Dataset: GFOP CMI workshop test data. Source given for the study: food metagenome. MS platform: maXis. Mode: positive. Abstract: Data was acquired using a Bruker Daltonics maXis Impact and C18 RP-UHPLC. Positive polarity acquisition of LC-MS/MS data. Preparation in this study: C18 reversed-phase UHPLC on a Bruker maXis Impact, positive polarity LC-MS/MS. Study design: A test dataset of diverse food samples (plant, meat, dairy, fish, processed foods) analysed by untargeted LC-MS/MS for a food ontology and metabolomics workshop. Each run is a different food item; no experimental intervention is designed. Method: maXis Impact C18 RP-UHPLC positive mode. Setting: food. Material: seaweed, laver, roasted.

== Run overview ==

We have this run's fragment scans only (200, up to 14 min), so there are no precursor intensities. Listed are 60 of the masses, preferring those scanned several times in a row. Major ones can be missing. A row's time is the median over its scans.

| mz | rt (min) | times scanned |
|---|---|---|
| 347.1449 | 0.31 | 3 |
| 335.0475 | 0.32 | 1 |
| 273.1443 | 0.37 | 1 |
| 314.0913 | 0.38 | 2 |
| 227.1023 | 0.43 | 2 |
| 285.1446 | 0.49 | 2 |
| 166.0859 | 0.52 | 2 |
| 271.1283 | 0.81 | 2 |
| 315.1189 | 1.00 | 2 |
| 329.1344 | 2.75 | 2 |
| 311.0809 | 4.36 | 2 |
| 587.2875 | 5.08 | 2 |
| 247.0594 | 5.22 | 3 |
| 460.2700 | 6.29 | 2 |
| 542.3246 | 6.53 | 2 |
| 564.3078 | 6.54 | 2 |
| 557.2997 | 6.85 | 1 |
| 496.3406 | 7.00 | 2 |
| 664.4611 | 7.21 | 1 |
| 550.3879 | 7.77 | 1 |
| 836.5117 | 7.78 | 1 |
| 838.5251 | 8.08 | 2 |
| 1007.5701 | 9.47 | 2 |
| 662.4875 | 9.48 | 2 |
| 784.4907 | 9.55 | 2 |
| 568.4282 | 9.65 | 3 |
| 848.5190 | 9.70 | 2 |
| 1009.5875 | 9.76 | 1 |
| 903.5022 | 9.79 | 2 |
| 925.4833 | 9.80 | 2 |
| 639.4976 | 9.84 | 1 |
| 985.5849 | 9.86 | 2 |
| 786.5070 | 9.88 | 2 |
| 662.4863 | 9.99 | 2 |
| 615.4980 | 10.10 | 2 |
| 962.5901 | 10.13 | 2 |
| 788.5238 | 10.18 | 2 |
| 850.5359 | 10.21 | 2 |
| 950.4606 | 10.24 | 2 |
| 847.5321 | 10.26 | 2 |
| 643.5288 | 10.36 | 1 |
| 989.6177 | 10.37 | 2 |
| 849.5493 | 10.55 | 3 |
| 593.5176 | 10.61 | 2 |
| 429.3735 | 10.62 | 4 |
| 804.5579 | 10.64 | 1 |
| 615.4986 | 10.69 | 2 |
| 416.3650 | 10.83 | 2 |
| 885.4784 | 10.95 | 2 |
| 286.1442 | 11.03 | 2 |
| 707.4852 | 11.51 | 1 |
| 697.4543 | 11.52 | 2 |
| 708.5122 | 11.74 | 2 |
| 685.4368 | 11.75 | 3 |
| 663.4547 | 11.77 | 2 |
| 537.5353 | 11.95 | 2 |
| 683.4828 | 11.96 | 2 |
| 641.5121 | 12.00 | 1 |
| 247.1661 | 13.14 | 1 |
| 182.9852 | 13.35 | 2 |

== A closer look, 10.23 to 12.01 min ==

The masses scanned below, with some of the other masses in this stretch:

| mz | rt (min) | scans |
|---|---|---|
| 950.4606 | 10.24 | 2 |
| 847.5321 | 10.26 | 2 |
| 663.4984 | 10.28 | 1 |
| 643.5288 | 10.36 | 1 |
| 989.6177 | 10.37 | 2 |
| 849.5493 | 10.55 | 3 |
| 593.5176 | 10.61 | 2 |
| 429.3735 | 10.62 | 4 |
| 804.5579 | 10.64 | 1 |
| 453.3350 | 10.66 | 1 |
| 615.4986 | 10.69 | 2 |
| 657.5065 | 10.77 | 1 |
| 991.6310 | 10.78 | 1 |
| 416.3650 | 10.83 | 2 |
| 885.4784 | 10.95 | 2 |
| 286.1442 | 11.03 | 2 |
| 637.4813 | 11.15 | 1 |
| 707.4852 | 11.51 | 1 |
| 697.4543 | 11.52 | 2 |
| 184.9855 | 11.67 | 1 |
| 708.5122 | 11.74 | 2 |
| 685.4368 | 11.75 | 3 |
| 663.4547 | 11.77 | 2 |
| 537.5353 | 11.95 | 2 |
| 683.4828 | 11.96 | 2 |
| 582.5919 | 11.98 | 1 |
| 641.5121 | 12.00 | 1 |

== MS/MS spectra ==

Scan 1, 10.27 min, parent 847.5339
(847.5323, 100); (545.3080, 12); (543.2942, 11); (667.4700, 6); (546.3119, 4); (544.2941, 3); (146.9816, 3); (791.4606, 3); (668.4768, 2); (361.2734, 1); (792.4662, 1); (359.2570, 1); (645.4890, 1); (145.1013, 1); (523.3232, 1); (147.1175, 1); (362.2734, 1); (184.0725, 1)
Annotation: Mass differences fit C6H12O6 to 667.4700. By mass alone: 145.1013 C11H13+.

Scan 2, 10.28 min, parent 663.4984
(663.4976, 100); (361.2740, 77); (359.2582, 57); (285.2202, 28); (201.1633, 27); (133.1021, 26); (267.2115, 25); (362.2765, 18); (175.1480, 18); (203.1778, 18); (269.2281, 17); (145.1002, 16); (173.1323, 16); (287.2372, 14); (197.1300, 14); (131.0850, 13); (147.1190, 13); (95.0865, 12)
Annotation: C43H67O5+; most likely C43H66O5 as [M+H]+. No structure assigned. (p = 0.98). Class: Glycerolipids.
Annotated peaks: 95.0865 C7H11+; 131.0850 C10H11+; 133.1021 C10H13+; 173.1323 C13H17+; 175.1480 C13H19+; 201.1633 C15H21+; 267.2115 C20H27+; 285.2202 C20H29O+; 287.2372 C20H31O+; 359.2582 C23H35O3+; 361.2740 C23H37O3+; 663.4976 precursor

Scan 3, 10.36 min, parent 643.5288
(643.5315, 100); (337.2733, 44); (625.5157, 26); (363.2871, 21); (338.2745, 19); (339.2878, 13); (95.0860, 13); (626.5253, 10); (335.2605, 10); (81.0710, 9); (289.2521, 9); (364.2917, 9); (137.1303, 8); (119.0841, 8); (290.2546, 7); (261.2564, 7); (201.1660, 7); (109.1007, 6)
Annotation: C41H71O5+; most likely C41H70O5 as [M+H]+. No structure assigned.

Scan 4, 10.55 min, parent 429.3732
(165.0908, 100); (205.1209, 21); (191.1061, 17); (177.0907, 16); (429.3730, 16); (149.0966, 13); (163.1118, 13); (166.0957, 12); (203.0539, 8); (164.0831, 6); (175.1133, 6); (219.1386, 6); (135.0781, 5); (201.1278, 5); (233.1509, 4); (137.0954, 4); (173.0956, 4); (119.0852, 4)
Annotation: Ion formula C29H49O2+; adduct and structure open. (p = 0.98).
Annotated peaks: 137.0954 C9H13O+; 149.0966 C10H13O+; 163.1118 C11H15O+; 165.0908 C10H13O2+; 173.0956 C12H13O+; 177.0907 C11H13O2+; 191.1061 C12H15O2+; 201.1278 C14H17O+; 219.1386 C14H19O2+; 429.3730 precursor
Candidates for C29H48O2 [M+H]+, with the chance of each: 26% Cc1c(C)c2c(c(C)c1O)CCC(C)(C=CCC(C)CCCC(C)CCCC(C)C)O2; 74% other

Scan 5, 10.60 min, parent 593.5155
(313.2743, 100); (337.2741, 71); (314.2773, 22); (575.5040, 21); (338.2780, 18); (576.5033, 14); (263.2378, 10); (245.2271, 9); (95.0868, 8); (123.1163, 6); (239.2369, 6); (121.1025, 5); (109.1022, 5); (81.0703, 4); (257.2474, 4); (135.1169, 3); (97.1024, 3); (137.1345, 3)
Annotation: C37H69O5+; most likely C37H68O5 as [M+H]+. No structure assigned. (p = 1.00). Class: Glycerolipids.
Annotated peaks: 81.0703 C6H9+; 109.1022 C8H13+; 123.1163 C9H15+; 239.2369 C16H31O+; 245.2271 C18H29+; 263.2378 C18H31O+; 313.2743 C19H37O3+; 337.2741 C21H37O3+; 575.5040 C37H67O4+

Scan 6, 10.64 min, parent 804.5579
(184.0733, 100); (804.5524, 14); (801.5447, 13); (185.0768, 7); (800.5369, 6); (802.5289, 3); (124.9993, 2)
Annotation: PC 38:7, C46H78NO8P, [M+H]+; phosphatidylcholine by its class-specific fragments. Only the total of carbons and double bonds is known.
Annotated peaks: 184.0733 C5H15NO4P+; 804.5524 precursor

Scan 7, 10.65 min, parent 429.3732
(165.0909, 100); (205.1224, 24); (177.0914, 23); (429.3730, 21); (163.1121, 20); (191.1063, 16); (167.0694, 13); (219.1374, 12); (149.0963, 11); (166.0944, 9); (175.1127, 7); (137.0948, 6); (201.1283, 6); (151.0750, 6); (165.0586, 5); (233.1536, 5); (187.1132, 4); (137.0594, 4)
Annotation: Ion formula C29H49O2+; adduct and structure open. (p = 0.96). Class: Prenol lipids.
Annotated peaks: 149.0963 C10H13O+; 151.0750 C9H11O2+; 163.1121 C11H15O+; 165.0909 C10H13O2+; 175.1127 C12H15O+; 177.0914 C11H13O2+; 191.1063 C12H15O2+; 201.1283 C14H17O+; 205.1224 C13H17O2+; 219.1374 C14H19O2+; 233.1536 C15H21O2+; 429.3730 precursor

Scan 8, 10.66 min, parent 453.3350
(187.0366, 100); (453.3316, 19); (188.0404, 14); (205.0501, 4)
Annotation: Tentative composition C28H46NaO3+. (p = 0.58).
Annotated peaks: 187.0366 C9H8NaO3+; 453.3316 precursor
Candidates for C28H46O3 [M+Na]+, with the chance of each: 11% Cc1c(O)cc2c(c1C=O)OC(C)(CCCC(C)CCCC(C)CCCC(C)C)CC2; 10% Cc1cc(O)c(C=O)c2c1OC(C)(CCCC(C)CCCC(C)CCCC(C)C)CC2; 6% CC(=O)c1c(O)ccc2c1OC(C)(CCCC(C)CCCC(C)CCCC(C)C)CC2; 4% CC(=O)c1cc2c(cc1O)OC(C)(CCCC(C)CCCC(C)CCCC(C)C)CC2; 69% other

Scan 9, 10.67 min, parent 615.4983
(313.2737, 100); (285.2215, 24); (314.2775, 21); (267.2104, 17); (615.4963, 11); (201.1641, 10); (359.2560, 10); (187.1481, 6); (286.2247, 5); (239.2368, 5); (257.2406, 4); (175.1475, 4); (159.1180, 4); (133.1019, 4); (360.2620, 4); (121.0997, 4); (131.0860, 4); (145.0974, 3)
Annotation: Elutes with scan 5, and the two masses fit one molecule, C37H68O5, as [M+H]+ there and [M+Na]+ here. Without that clue: C39H67O5+; most likely C39H66O5 as [M+H]+. No structure assigned. (p = 0.98).
Annotated peaks: 175.1475 C13H19+; 187.1481 C14H19+; 201.1641 C15H21+; 239.2368 C16H31O+; 267.2104 C20H27+; 285.2215 C20H29O+; 313.2737 C19H37O3+; 615.4963 precursor

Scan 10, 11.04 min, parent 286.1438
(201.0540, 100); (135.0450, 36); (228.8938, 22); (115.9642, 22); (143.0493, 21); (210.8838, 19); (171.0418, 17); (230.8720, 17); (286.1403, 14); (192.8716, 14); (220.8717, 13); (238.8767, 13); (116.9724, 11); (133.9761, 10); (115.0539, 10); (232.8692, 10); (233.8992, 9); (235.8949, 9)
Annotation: Ion formula C17H20NO3+; adduct and structure open. (p = 1.00). Class: Benzodioxoles.
Annotated peaks: 115.0539 C9H7+; 135.0450 C8H7O2+; 143.0493 C10H7O+; 201.0540 C12H9O3+

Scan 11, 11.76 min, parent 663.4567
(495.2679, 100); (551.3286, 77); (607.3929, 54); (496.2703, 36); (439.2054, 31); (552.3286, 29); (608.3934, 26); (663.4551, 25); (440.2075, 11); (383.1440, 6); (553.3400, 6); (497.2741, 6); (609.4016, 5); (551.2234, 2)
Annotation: Putatively Tris(2,4-di-tert-butylphenyl)phosphate (C42H63O4P, [M+H]+): CC(C)(C)c1ccc(OP(=O)(Oc2ccc(C(C)(C)C)cc2C(C)(C)C)Oc2ccc(C(C)(C)C)cc2C(C)(C)C)c(C(C)(C)C)c1 Stereochemistry is not determined. Class: Organic acids and derivatives / Organic phosphoric acids and derivatives.
Annotated peaks: 495.2679 C30H40O4P+; 551.3286 C34H48O4P+; 607.3929 C38H56O4P+; 663.4551 precursor

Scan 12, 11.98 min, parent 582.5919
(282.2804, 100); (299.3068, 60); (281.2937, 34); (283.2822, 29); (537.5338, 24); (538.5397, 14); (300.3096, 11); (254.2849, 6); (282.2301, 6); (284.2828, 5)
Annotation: Likely N-[2-(hexadecanoylamino)ethyl]octadecanamide, CCCCCCCCCCCCCCCCCC(=O)NCCNC(=O)CCCCCCCCCCCCCCC or a close isomer (C36H72N2O2, [M+NH4]+). (p = 0.71).
Annotated peaks: 254.2849 C17H36N+; 282.2804 C18H36NO+; 299.3068 C18H39N2O+; 537.5338 C34H69N2O2+

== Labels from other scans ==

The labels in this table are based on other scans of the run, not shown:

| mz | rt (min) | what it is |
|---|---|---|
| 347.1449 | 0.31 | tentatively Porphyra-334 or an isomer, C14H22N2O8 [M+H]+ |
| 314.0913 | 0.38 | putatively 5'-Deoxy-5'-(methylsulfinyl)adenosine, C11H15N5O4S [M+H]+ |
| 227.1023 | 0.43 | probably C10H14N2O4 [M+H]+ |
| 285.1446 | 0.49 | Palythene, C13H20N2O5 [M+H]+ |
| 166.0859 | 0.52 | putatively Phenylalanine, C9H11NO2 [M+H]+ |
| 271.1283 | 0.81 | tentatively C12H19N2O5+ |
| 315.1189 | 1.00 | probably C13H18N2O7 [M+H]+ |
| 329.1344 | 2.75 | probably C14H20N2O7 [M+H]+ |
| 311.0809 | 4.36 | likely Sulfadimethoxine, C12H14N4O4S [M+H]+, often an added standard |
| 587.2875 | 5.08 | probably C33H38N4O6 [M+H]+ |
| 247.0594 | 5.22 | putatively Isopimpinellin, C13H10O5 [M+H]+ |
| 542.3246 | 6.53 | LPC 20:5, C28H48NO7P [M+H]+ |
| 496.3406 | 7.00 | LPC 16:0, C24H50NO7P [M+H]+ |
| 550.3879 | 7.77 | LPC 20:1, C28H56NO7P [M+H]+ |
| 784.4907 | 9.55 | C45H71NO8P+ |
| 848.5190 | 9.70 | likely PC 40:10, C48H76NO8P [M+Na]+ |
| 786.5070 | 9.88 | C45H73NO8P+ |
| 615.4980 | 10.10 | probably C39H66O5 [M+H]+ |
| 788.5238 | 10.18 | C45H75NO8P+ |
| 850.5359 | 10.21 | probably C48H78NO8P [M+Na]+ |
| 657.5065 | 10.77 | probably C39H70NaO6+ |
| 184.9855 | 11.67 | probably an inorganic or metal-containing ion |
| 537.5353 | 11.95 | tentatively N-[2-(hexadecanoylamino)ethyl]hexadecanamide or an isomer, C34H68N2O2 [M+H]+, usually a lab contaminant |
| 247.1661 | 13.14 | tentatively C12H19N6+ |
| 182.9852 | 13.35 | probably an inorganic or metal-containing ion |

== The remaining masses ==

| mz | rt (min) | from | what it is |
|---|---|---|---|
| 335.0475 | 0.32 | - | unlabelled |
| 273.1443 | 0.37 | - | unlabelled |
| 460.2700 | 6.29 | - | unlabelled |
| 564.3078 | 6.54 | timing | probably [M+Na]+ of the molecule that gives 542.3246 (LPC 20:5) |
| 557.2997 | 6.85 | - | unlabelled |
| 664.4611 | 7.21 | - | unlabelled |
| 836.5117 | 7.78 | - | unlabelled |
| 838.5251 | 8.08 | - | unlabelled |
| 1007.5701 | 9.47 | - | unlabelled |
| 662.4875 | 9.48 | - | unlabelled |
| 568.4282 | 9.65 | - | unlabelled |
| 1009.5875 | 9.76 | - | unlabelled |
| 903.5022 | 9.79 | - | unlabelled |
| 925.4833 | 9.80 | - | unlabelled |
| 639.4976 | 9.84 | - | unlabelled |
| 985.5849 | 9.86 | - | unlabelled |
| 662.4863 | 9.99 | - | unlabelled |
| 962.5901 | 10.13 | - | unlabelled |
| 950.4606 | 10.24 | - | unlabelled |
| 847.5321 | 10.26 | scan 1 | unlabelled |
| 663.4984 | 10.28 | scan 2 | probably C43H66O5 [M+H]+ |
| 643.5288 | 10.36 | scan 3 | probably C41H70O5 [M+H]+ |
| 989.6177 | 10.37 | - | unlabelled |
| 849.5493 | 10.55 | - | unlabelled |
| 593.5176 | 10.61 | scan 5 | probably C37H68O5 [M+H]+ |
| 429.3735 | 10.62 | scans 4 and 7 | C29H49O2+ |
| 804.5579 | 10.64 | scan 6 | PC 38:7, C46H78NO8P [M+H]+ |
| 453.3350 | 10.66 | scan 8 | tentatively C28H46NaO3+ |
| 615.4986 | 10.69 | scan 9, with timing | probably C39H66O5 [M+H]+, though it may just be [M+Na]+ of the molecule that gives 593.5176 (C37H68O5) |
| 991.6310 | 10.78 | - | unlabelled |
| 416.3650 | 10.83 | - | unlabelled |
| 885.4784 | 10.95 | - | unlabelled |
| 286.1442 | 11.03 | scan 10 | C17H20NO3+ |
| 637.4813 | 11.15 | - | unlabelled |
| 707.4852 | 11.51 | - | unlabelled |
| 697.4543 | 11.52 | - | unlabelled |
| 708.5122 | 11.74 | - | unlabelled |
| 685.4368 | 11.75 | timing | probably [M+Na]+ of the molecule that gives 663.4547 (putatively Tris(2,4-di-tert-butylphenyl)phosphate), usually a lab contaminant |
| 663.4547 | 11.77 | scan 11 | putatively Tris(2,4-di-tert-butylphenyl)phosphate, C42H63O4P [M+H]+, usually a lab contaminant |
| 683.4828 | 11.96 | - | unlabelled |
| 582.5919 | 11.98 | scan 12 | likely N-[2-(hexadecanoylamino)ethyl]octadecanamide or an isomer, C36H72N2O2 [M+NH4]+, usually a lab contaminant |
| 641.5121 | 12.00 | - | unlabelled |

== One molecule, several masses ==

- At 6.53 min, 2 masses probably come from one molecule, LPC 20:5 (C28H48NO7P): 542.3246 [M+H]+ and 564.3078 [M+Na]+.
- At 11.77 min, 2 masses probably come from one molecule, putatively Tris(2,4-di-tert-butylphenyl)phosphate (C42H63O4P), usually a lab contaminant: 663.4547 [M+H]+ and 685.4368 [M+Na]+.